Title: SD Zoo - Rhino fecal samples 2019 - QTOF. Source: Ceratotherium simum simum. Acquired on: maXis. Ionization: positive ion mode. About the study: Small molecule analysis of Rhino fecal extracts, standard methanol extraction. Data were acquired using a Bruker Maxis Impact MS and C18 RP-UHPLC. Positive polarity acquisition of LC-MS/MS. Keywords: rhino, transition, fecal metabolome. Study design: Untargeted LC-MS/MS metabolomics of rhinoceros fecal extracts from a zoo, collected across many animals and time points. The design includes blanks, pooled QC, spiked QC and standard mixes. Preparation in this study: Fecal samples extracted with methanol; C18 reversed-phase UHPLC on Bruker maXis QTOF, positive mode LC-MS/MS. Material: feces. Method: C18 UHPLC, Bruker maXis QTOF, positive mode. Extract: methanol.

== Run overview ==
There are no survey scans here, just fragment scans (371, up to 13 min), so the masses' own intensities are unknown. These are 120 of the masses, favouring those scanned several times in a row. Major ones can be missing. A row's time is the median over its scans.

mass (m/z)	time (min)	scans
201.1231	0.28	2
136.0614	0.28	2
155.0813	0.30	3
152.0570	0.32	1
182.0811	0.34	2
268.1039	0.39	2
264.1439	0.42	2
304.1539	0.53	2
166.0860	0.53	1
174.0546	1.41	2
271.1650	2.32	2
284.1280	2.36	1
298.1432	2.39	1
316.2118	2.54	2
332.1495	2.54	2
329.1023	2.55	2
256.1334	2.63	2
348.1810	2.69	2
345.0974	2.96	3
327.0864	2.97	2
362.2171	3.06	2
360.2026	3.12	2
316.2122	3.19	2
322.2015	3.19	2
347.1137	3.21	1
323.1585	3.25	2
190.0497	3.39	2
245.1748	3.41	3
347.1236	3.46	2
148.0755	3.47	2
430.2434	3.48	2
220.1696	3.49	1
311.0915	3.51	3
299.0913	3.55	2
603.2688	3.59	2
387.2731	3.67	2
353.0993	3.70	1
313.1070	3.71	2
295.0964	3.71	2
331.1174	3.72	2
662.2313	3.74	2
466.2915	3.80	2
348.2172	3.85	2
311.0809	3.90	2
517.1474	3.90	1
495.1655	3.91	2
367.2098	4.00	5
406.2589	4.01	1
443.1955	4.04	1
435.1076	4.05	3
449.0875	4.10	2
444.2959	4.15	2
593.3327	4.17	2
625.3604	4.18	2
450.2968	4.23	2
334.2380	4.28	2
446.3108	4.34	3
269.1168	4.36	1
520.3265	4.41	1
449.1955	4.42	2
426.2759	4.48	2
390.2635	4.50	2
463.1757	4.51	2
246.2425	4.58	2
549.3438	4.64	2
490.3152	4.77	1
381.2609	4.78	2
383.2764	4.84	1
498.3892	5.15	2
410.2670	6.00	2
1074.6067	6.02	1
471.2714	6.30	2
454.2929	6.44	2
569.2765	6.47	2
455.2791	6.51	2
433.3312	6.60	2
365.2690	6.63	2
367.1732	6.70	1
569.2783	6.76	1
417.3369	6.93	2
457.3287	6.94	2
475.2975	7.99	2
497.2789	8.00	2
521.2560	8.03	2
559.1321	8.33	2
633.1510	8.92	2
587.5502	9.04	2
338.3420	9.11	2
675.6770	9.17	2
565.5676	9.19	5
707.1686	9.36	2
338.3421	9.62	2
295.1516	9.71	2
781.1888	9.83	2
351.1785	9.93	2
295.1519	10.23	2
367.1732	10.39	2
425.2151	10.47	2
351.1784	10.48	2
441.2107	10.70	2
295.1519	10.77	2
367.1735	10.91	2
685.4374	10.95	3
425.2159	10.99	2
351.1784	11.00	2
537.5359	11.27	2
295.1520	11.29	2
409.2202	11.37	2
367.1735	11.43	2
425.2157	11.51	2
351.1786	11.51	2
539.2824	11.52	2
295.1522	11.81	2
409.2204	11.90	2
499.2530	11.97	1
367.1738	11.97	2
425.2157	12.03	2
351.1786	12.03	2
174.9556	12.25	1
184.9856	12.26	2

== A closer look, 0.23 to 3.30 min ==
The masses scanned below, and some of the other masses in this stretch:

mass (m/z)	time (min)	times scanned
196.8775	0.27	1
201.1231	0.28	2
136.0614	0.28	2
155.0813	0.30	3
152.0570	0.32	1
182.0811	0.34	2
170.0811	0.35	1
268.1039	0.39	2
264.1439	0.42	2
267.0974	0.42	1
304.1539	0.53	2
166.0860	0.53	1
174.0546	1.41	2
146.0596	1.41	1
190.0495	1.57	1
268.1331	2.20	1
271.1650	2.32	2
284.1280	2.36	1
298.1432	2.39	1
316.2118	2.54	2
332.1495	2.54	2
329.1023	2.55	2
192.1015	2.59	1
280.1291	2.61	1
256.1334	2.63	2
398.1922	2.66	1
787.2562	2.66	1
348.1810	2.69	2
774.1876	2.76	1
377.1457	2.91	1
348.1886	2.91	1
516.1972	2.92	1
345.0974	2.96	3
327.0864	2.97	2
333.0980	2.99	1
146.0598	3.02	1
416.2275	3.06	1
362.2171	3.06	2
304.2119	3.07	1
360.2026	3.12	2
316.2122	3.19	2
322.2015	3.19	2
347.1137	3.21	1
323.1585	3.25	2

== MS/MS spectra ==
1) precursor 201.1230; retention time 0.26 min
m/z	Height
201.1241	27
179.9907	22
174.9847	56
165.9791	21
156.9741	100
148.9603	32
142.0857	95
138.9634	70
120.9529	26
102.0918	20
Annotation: Likely formula C9H16N2O3 ([M+H]+, ion C9H17N2O3+). Much of the strong signal is not assigned to this ion.

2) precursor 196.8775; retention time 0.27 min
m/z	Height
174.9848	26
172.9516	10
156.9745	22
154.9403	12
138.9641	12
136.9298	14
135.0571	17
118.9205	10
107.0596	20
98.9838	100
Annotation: Formula: undetermined. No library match.

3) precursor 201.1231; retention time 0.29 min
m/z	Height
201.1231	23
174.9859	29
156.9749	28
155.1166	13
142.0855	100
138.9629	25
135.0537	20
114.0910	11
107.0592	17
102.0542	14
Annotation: Likely formula C9H16N2O3 ([M+H]+, ion C9H17N2O3+). Estimated probability 0.72. Class: Carboxylic acids and derivatives.
Possible structures for C9H16N2O3 [M+H]+ (probability): CC(CC(N)=O)N1CCCC1C(=O)O, p=0.39; something else, p=0.61
Peaks: 201.1231 C9H17N2O3+ precursor; 155.1166 C8H15N2O+ loss of CH2O2; 142.0855 C7H12NO2+ loss of C2H5NO; 114.0910 C6H12NO+ loss of C3H5NO2; 107.0592 C6H7N2+; 102.0542 C4H8NO2+ loss of C5H9NO

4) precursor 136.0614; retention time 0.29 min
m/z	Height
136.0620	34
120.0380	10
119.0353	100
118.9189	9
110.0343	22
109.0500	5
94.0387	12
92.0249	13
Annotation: Tentative composition C4H10NO4+. This scan alone may not settle the call.

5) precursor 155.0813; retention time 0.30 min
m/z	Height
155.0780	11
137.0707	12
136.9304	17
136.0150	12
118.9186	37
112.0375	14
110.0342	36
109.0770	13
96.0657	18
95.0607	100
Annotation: Ion formula C7H11N2O2+; adduct and structure open. This scan alone may not settle the call.

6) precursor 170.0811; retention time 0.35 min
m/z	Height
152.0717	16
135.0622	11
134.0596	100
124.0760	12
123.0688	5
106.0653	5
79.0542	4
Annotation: Putatively pyridoxine (C8H11NO3, [M+H]+): Cc1ncc(CO)c(CO)c1O.
Peaks: 134.0596 C8H8NO+ loss of 2 H2O; 124.0760 C7H10NO+ loss of CH2O2; 106.0653 C7H8N+ loss of CH2O2 + H2O; 79.0542 C6H7+ loss of C2H5NO3

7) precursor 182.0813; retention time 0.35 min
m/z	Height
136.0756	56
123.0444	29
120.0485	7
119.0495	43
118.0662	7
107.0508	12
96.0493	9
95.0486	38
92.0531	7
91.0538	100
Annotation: Tentative: Tyrosine (C9H11NO3, [M+H]+), C(N)(Cc1ccc(O)cc1)C(=O)O, or a close isomer. Belongs to Organic acids and derivatives / Carboxylic acids and derivatives.
Peaks: 136.0756 C8H10NO+ loss of CH2O2; 123.0444 C7H7O2+ loss of C2H5NO; 119.0495 C8H7O+ loss of CH5NO2; 95.0486 C6H7O+ loss of C3H5NO2; 91.0538 C7H7+ loss of C2H5NO3

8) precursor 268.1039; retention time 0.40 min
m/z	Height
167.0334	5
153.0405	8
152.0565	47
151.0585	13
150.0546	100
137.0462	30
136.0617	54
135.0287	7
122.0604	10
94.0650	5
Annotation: Likely formula C10H13N5O4 ([M+H]+, ion C10H14N5O4+). Estimated probability 0.96. Class: Purine nucleosides.
Peaks: 153.0405 C5H5N4O2+; 152.0565 C5H6N5O+; 150.0546 C8H8NO2+; 137.0462 C5H5N4O+; 136.0617 C5H6N5+; 122.0604 C7H8NO+; 94.0650 C6H8N+

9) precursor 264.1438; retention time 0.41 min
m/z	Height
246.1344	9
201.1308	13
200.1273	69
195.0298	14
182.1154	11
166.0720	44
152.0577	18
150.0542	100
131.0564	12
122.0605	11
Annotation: Likely formula C11H21NO6 ([M+H]+, ion C11H22NO6+). Estimated probability 0.90.
Possible structures for C11H21NO6 [M+H]+ (probability): CC(C)CC(NCC(=O)C(O)C(O)CO)C(=O)O, p=0.12; CC(C)CC(NCC1(O)OCC(O)C1O)C(=O)O (in silico), p=0.11; something else, p=0.77
Peaks: 246.1344 C11H20NO5+ loss of H2O; 200.1273 C10H18NO3+ loss of CH2O2 + H2O; 150.0542 C8H8NO2+; 122.0605 C7H8NO+

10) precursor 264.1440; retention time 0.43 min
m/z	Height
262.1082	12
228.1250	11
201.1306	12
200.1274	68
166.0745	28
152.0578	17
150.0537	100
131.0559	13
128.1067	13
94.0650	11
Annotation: Likely formula C11H21NO6 ([M+H]+, ion C11H22NO6+). Estimated probability 0.92. Class: Carboxylic acids and derivatives.
Possible structures for C11H21NO6 [M+H]+ (probability): CC(C)CC(NCC(=O)C(O)C(O)CO)C(=O)O, p=0.12; CC(C)CC(NCC1(O)OCC(O)C1O)C(=O)O (in silico), p=0.11; something else, p=0.77
Peaks: 200.1274 C10H18NO3+ loss of CH2O2 + H2O; 150.0537 C8H8NO2+; 128.1067 C7H14NO+; 94.0650 C6H8N+

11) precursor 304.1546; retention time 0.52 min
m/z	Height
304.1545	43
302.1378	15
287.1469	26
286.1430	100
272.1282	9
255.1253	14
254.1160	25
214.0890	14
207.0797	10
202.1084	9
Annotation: Likely formula C17H21NO4 ([M+H]+, ion C17H22NO4+). Estimated probability 0.80.
Possible structures for C17H21NO4 [M+H]+ (probability): Hydromorphinol, CN1CCC23c4c5ccc(O)c4OC2C(O)CCC3(O)C1C5, p=0.21; CN1CCC23CC(=O)CCC2(O)C1Cc1ccc(O)c(O)c13, p=0.04; something else, p=0.75
Peaks: 304.1545 C17H22NO4+ precursor; 286.1430 C17H20NO3+ loss of H2O; 272.1282 C16H18NO3+ loss of CH4O; 255.1253 C16H17NO2+•; 254.1160 C16H16NO2+; 207.0797 C15H11O+; 202.1084 C9H16NO4+

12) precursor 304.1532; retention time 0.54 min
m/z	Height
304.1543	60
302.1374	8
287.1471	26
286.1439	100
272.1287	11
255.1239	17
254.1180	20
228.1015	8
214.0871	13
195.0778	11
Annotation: Tentative composition C17H22NO4+. Estimated probability 0.77.
Possible structures for C17H21NO4 [M+H]+ (probability): Hydromorphinol, CN1CCC23c4c5ccc(O)c4OC2C(O)CCC3(O)C1C5, p=0.25; something else, p=0.75
Peaks: 304.1543 C17H22NO4+ precursor; 286.1439 C17H20NO3+ loss of H2O; 272.1287 C16H18NO3+ loss of CH4O; 255.1239 C16H17NO2+•; 254.1180 C16H16NO2+; 228.1015 C14H14NO2+ loss of C3H8O2; 214.0871 C13H12NO2+ loss of C4H10O2

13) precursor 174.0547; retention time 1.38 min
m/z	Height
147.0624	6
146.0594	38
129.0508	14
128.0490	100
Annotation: [M+H]+ of C10H7NO2; best candidate, uncertain: 2-quinolinecarboxylic acid, O=C(O)c1ccc2ccccc2n1. Estimated probability 0.64.
Possible structures for C10H7NO2 [M+H]+ (probability): 2-quinolinecarboxylic acid, O=C(O)c1ccc2ccccc2n1, p=0.64; something else, p=0.36
Peaks: 146.0594 C9H8NO+ loss of CO; 128.0490 C9H6N+ loss of CH2O2

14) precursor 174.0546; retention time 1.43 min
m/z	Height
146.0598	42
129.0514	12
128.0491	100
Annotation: Ion formula C10H8NO2+; adduct and structure open. Estimated probability 1.00. Class: Indoles and derivatives.
Peaks: 146.0598 C9H8NO+ loss of CO; 128.0491 C9H6N+ loss of CH2O2

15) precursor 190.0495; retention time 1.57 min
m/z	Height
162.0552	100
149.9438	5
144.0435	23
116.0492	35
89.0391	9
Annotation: [M+H]+ of C10H7NO3; a weak lead is Kynurenic acid, O=C(O)c1cc(=O)c2ccccc2[nH]1 or something close to it. Estimated probability 0.53. Class: Quinolines and derivatives.
Possible structures for C10H7NO3 [M+H]+ (probability): Kynurenic acid, O=C(O)c1cc(=O)c2ccccc2[nH]1, p=0.39; 8-hydroxy-2-quinolinecarboxylic acid, O=C(O)c1ccc2cccc(O)c2n1, p=0.05; something else, p=0.56
Peaks: 162.0552 C9H8NO2+ loss of CO; 144.0435 C9H6NO+ loss of CH2O2; 116.0492 C8H6N+ loss of C2H2O3; 89.0391 C7H5+

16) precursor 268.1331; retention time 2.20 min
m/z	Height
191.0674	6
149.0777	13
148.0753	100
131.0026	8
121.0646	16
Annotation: Likely formula C17H17NO2 ([M+H]+, ion C17H18NO2+). Estimated probability 0.79.
Peaks: 148.0753 C9H10NO+; 121.0646 C8H9O+

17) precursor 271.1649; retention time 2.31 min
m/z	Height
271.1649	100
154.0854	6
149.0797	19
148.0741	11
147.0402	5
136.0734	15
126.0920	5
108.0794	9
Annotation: Likely formula C13H22N2O4 ([M+H]+, ion C13H23N2O4+). This scan alone may not settle the call. Estimated probability 0.72.
Peaks: 271.1649 C13H23N2O4+ precursor; 154.0854 C8H12NO2+; 149.0797 C6H13O4+; 147.0402 C4H7N2O4+; 126.0920 C7H12NO+

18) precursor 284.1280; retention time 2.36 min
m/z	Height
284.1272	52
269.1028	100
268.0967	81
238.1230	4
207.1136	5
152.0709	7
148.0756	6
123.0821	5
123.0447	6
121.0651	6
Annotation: Ion formula C17H18NO3+; adduct and structure open. Estimated probability 0.97.
Peaks: 284.1272 C17H18NO3+ precursor; 269.1028 C16H15NO3+•; 268.0967 C16H14NO3+ loss of CH4; 238.1230 C16H16NO+ loss of CH2O2; 152.0709 C8H10NO2+; 148.0756 C9H10NO+; 123.0447 C7H7O2+; 121.0651 C8H9O+

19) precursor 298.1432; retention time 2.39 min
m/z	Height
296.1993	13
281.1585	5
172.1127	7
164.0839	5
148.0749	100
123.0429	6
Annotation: Tentative composition C18H20NO3+. Estimated probability 0.78.
Peaks: 172.1127 C12H14N+; 148.0749 C9H10NO+; 123.0429 C7H7O2+

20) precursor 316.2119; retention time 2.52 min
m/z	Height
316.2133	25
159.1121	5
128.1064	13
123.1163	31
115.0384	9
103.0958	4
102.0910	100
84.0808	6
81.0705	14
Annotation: Likely formula C16H29NO5 ([M+H]+, ion C16H30NO5+). Estimated probability 0.90. Class: Fatty Acyls.
Possible structures for C16H29NO5 [M+H]+ (probability): COC(=O)CCC(=O)OCCN1C(C)(C)CC(O)CC1(C)C, p=0.11; CC1(C)CC(OC(=O)CCCC(=O)O)CC(C)(C)N1CCO (in silico), p=0.03; COC(=O)CCC(=O)OC1CC(C)(C)N(CCO)C(C)(C)C1 (in silico), p=0.03; something else, p=0.83
Peaks: 316.2133 C16H30NO5+ precursor; 128.1064 C7H14NO+; 123.1163 C9H15+; 115.0384 C5H7O3+; 102.0910 C5H12NO+; 84.0808 C5H10N+; 81.0705 C6H9+

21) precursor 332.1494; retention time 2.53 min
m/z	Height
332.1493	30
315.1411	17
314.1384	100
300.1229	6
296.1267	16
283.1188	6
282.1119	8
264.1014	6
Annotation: Likely formula C18H21NO5 ([M+H]+, ion C18H22NO5+). Estimated probability 0.97.
Possible structures for C18H21NO5 [M+H]+ (probability): Tazettine, COC1C=CC23c4cc5c(cc4COC2(O)CN(C)C3C1)OCO5, p=0.18; COC1=CC23CCCN2CC(O)c2cc4c(cc2C3C1O)OCO4, p=0.07; Pretazettine, COC1C=CC23c4cc5c(cc4C(O)OC2CN(C)C3C1)OCO5, p=0.05; COC1=CC23CCCN2CCc2cc4c(cc2C3(O)C1O)OCO4, p=0.05; something else, p=0.65
Peaks: 332.1493 C18H22NO5+ precursor; 314.1384 C18H20NO4+ loss of H2O; 300.1229 C17H18NO4+ loss of CH4O; 296.1267 C18H18NO3+ loss of 2 H2O; 282.1119 C17H16NO3+; 264.1014 C17H14NO2+

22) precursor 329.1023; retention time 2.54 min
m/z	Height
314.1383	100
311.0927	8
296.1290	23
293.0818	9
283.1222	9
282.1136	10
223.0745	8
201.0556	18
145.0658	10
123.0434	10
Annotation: Likely formula C18H16O6 ([M+H]+, ion C18H17O6+). Much of the strong signal is not assigned to this ion.

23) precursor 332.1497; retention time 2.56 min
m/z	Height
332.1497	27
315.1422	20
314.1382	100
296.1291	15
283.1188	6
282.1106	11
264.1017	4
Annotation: Likely formula C18H21NO5 ([M+H]+, ion C18H22NO5+). Estimated probability 0.98.
Possible structures for C18H21NO5 [M+H]+ (probability): Tazettine, COC1C=CC23c4cc5c(cc4COC2(O)CN(C)C3C1)OCO5, p=0.18; COC1=CC23CCCN2CC(O)c2cc4c(cc2C3C1O)OCO4, p=0.07; Pretazettine, COC1C=CC23c4cc5c(cc4C(O)OC2CN(C)C3C1)OCO5, p=0.05; COC1=CC23CCCN2CCc2cc4c(cc2C3(O)C1O)OCO4, p=0.05; something else, p=0.65
Peaks: 332.1497 C18H22NO5+ precursor; 314.1382 C18H20NO4+ loss of H2O; 296.1291 C18H18NO3+ loss of 2 H2O; 282.1106 C17H16NO3+; 264.1017 C17H14NO2+

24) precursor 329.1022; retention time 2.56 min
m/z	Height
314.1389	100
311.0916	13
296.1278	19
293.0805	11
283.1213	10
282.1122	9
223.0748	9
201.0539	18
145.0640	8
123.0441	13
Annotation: Likely formula C18H16O6 ([M+H]+, ion C18H17O6+). Much of the strong signal is not assigned to this ion.

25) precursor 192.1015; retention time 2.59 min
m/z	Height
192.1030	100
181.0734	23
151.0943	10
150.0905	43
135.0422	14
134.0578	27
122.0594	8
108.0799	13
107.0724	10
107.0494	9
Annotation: Ion formula C11H14NO2+; adduct and structure open. Estimated probability 1.00.
Peaks: 192.1030 C11H14NO2+ precursor; 150.0905 C9H12NO+ loss of C2H2O; 122.0594 C7H8NO+ loss of C4H6O; 108.0799 C7H10N+ loss of C4H4O2; 107.0724 C7H9N+•; 107.0494 C7H7O+ loss of C4H7NO

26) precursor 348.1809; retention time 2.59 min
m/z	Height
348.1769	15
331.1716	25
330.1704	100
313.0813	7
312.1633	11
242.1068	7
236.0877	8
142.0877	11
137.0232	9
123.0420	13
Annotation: Tentative composition C19H26NO5+. Estimated probability 0.61.
Peaks: 348.1769 C19H26NO5+ precursor; 330.1704 C19H24NO4+ loss of H2O; 137.0232 C7H5O3+

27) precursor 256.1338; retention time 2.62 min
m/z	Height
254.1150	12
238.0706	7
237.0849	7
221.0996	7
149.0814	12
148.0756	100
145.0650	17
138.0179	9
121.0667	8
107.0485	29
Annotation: Tentative composition C16H18NO2+. This scan alone may not settle the call. Estimated probability 0.57.
Possible structures for C16H17NO2 [M+H]+ (probability): Oc1ccc(CC2NCCc3cc(O)ccc32)cc1, p=0.21; Oc1cccc(CC2NCCc3cc(O)ccc32)c1, p=0.03; Oc1ccc(CC2NCCc3ccc(O)cc32)cc1 (in silico), p=0.03; something else, p=0.73
Peaks: 148.0756 C9H10NO+; 145.0650 C10H9O+; 107.0485 C7H7O+

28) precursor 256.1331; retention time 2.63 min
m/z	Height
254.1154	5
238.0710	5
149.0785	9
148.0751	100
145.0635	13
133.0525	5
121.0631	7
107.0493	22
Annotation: [M+H]+ of C16H17NO2; a weak lead is Oc1cccc(CC2NCCc3cc(O)ccc32)c1 or something close to it. Estimated probability 0.50. Class: Isoquinolines and derivatives.
Possible structures for C16H17NO2 [M+H]+ (probability): Oc1cccc(CC2NCCc3cc(O)ccc32)c1, p=0.15; Oc1cccc(CC2NCCc3ccc(O)cc32)c1 (in silico), p=0.06; something else, p=0.79
Peaks: 148.0751 C9H10NO+; 145.0635 C10H9O+; 107.0493 C7H7O+

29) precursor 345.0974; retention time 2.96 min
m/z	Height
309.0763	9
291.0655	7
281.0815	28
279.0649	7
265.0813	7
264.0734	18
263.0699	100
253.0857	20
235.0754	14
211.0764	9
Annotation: Likely formula C18H16O7 ([M+H]+, ion C18H17O7+). Estimated probability 0.99.
Peaks: 309.0763 C18H13O5+ loss of 2 H2O; 291.0655 C18H11O4+ loss of 3 H2O; 281.0815 C17H13O4+ loss of CH2O2 + H2O; 279.0649 C17H11O4+; 263.0699 C17H11O3+; 253.0857 C16H13O3+ loss of C2H4O4; 235.0754 C16H11O2+; 211.0764 C14H11O2+

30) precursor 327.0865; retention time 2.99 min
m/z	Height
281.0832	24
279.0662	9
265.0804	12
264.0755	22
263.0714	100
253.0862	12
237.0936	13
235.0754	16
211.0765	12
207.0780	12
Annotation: Comes out with scan 29, and together they fit one molecule, C18H16O7, as [M+H]+ there and [M+H-H2O]+ here. So this ion is probably C18H15O6+.
Peaks: 279.0662 C17H11O4+ loss of CH4O2; 263.0714 C17H11O3+ loss of CH2O2 + H2O; 253.0862 C16H13O3+ loss of C2H2O3; 235.0754 C16H11O2+ loss of C2H4O4; 211.0765 C14H11O2+

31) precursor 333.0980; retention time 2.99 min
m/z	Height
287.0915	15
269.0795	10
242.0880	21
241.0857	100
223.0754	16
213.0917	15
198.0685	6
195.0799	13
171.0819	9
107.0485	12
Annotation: Likely formula C17H16O7 ([M+H]+, ion C17H17O7+). Estimated probability 0.98.
Peaks: 287.0915 C16H15O5+ loss of CH2O2; 269.0795 C16H13O4+ loss of CH2O2 + H2O; 241.0857 C15H13O3+ loss of C2H4O4; 223.0754 C15H11O2+; 213.0917 C14H13O2+; 195.0799 C14H11O+; 107.0485 C7H7O+

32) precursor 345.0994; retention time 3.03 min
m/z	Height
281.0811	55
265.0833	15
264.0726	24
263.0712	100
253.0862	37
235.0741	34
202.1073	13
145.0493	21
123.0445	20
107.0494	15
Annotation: Tentative composition C18H17O7+. Estimated probability 0.54.
Peaks: 281.0811 C17H13O4+ loss of CH2O2 + H2O; 263.0712 C17H11O3+; 253.0862 C16H13O3+ loss of C2H4O4; 235.0741 C16H11O2+; 145.0493 C6H9O4+; 123.0445 C7H7O2+; 107.0494 C7H7O+

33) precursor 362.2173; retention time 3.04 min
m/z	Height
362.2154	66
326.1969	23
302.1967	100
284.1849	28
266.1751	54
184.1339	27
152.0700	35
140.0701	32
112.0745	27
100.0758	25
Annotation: Likely formula C17H31NO7 ([M+H]+, ion C17H32NO7+). Estimated probability 0.98.
Peaks: 362.2154 C17H32NO7+ precursor; 326.1969 C17H28NO5+ loss of 2 H2O; 302.1967 C15H28NO5+ loss of C2H4O2; 284.1849 C15H26NO4+ loss of C2H6O3; 266.1751 C15H24NO3+; 184.1339 C10H18NO2+; 152.0700 C8H10NO2+; 140.0701 C7H10NO2+; 112.0745 C6H10NO+; 100.0758 C5H10NO+

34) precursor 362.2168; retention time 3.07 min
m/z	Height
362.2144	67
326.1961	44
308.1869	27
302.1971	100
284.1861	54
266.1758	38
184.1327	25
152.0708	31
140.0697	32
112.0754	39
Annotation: Likely formula C17H31NO7 ([M+H]+, ion C17H32NO7+). Estimated probability 0.98.
Peaks: 362.2144 C17H32NO7+ precursor; 326.1961 C17H28NO5+ loss of 2 H2O; 308.1869 C17H26NO4+ loss of 3 H2O; 302.1971 C15H28NO5+ loss of C2H4O2; 284.1861 C15H26NO4+ loss of C2H6O3; 266.1758 C15H24NO3+; 184.1327 C10H18NO2+; 152.0708 C8H10NO2+; 140.0697 C7H10NO2+; 112.0754 C6H10NO+

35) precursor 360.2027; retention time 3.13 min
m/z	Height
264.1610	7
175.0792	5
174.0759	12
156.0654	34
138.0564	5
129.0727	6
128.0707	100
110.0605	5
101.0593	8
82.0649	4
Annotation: Likely formula C17H29NO7 ([M+H]+, ion C17H30NO7+). Estimated probability 0.83.
Peaks: 174.0759 C7H12NO4+; 156.0654 C7H10NO3+; 128.0707 C6H10NO2+; 110.0605 C6H8NO+; 101.0593 C5H9O2+; 82.0649 C5H8N+

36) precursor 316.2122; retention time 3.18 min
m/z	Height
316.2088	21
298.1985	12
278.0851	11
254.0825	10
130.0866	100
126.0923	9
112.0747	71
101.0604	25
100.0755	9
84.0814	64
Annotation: Tentative composition C16H30NO5+. Estimated probability 0.82.
Peaks: 316.2088 C16H30NO5+ precursor; 130.0866 C6H12NO2+; 112.0747 C6H10NO+; 101.0604 C5H9O2+; 100.0755 C5H10NO+; 84.0814 C5H10N+

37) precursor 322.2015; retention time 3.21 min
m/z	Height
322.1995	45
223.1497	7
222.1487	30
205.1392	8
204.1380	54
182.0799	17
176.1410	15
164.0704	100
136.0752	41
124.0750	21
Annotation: Ion formula C18H28NO4+; adduct and structure open. Estimated probability 0.99.
Peaks: 322.1995 C18H28NO4+ precursor; 222.1487 C13H20NO2+; 204.1380 C13H18NO+; 182.0799 C9H12NO3+; 164.0704 C9H10NO2+; 136.0752 C8H10NO+; 124.0750 C7H10NO+

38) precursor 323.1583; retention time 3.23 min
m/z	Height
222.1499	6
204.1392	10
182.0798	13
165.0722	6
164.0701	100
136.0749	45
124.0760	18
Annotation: Ion formula C16H23N2O5+; adduct and structure open. Estimated probability 0.98.
Peaks: 222.1499 C13H20NO2+; 204.1392 C13H18NO+; 182.0798 C9H12NO3+; 164.0701 C9H10NO2+; 136.0749 C8H10NO+; 124.0760 C7H10NO+

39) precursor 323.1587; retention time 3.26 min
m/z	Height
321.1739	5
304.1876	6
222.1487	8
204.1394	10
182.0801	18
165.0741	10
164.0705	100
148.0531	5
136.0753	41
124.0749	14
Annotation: Ion formula C16H23N2O5+; adduct and structure open. Estimated probability 0.98.
Peaks: 222.1487 C13H20NO2+; 204.1394 C13H18NO+; 182.0801 C9H12NO3+; 164.0705 C9H10NO2+; 136.0753 C8H10NO+; 124.0749 C7H10NO+

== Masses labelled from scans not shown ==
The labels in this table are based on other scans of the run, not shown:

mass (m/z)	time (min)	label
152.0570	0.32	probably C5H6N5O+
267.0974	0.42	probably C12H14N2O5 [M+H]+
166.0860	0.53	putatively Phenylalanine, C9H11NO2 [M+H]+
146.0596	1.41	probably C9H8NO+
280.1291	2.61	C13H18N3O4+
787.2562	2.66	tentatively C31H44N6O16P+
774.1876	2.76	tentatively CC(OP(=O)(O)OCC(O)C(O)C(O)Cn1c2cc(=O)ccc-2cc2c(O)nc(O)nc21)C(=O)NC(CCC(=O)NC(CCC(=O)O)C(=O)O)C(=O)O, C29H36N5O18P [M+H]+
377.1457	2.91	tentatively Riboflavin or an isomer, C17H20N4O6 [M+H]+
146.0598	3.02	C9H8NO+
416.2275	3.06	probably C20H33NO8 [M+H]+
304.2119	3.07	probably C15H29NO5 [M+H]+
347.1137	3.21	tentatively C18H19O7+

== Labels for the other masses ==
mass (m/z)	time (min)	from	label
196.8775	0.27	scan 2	not assigned
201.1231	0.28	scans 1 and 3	probably C9H16N2O3 [M+H]+ (the spectrum may be mixed)
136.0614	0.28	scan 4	tentatively C4H10NO4+
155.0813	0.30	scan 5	probably C7H11N2O2+
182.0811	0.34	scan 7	tentatively Tyrosine or an isomer, C9H11NO3 [M+H]+
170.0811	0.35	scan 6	putatively pyridoxine, C8H11NO3 [M+H]+
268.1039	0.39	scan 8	probably C10H13N5O4 [M+H]+
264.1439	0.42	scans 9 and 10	probably C11H21NO6 [M+H]+
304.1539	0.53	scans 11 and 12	probably C17H21NO4 [M+H]+
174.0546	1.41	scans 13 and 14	tentatively 2-quinolinecarboxylic acid, C10H7NO2 [M+H]+
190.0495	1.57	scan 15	tentatively Kynurenic acid or an isomer, C10H7NO3 [M+H]+
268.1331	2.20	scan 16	probably C17H17NO2 [M+H]+
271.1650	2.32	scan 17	probably C13H22N2O4 [M+H]+
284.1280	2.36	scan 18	C17H18NO3+
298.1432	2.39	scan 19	tentatively C18H20NO3+
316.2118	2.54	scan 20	probably C16H29NO5 [M+H]+
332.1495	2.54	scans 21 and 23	probably C18H21NO5 [M+H]+
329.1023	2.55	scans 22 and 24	probably C18H16O6 [M+H]+ (the spectrum may be mixed)
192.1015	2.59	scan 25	C11H14NO2+
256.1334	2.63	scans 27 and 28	tentatively Oc1cccc(CC2NCCc3cc(O)ccc32)c1 or an isomer, C16H17NO2 [M+H]+
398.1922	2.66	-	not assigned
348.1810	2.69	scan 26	tentatively C19H26NO5+
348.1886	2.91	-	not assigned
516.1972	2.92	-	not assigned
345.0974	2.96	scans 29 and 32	probably C18H16O7 [M+H]+
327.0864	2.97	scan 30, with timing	probably [M+H-H2O]+ of the molecule that gives 345.0974 (C18H16O7)
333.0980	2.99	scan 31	probably C17H16O7 [M+H]+
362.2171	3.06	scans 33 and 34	probably C17H31NO7 [M+H]+
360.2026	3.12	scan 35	probably C17H29NO7 [M+H]+
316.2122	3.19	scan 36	tentatively C16H30NO5+
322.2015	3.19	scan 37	C18H28NO4+
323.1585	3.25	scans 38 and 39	C16H23N2O5+

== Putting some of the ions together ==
- At 2.96 min, 2 masses probably come from one molecule, C18H16O7: 345.0974 [M+H]+ and 327.0864 [M+H-H2O]+.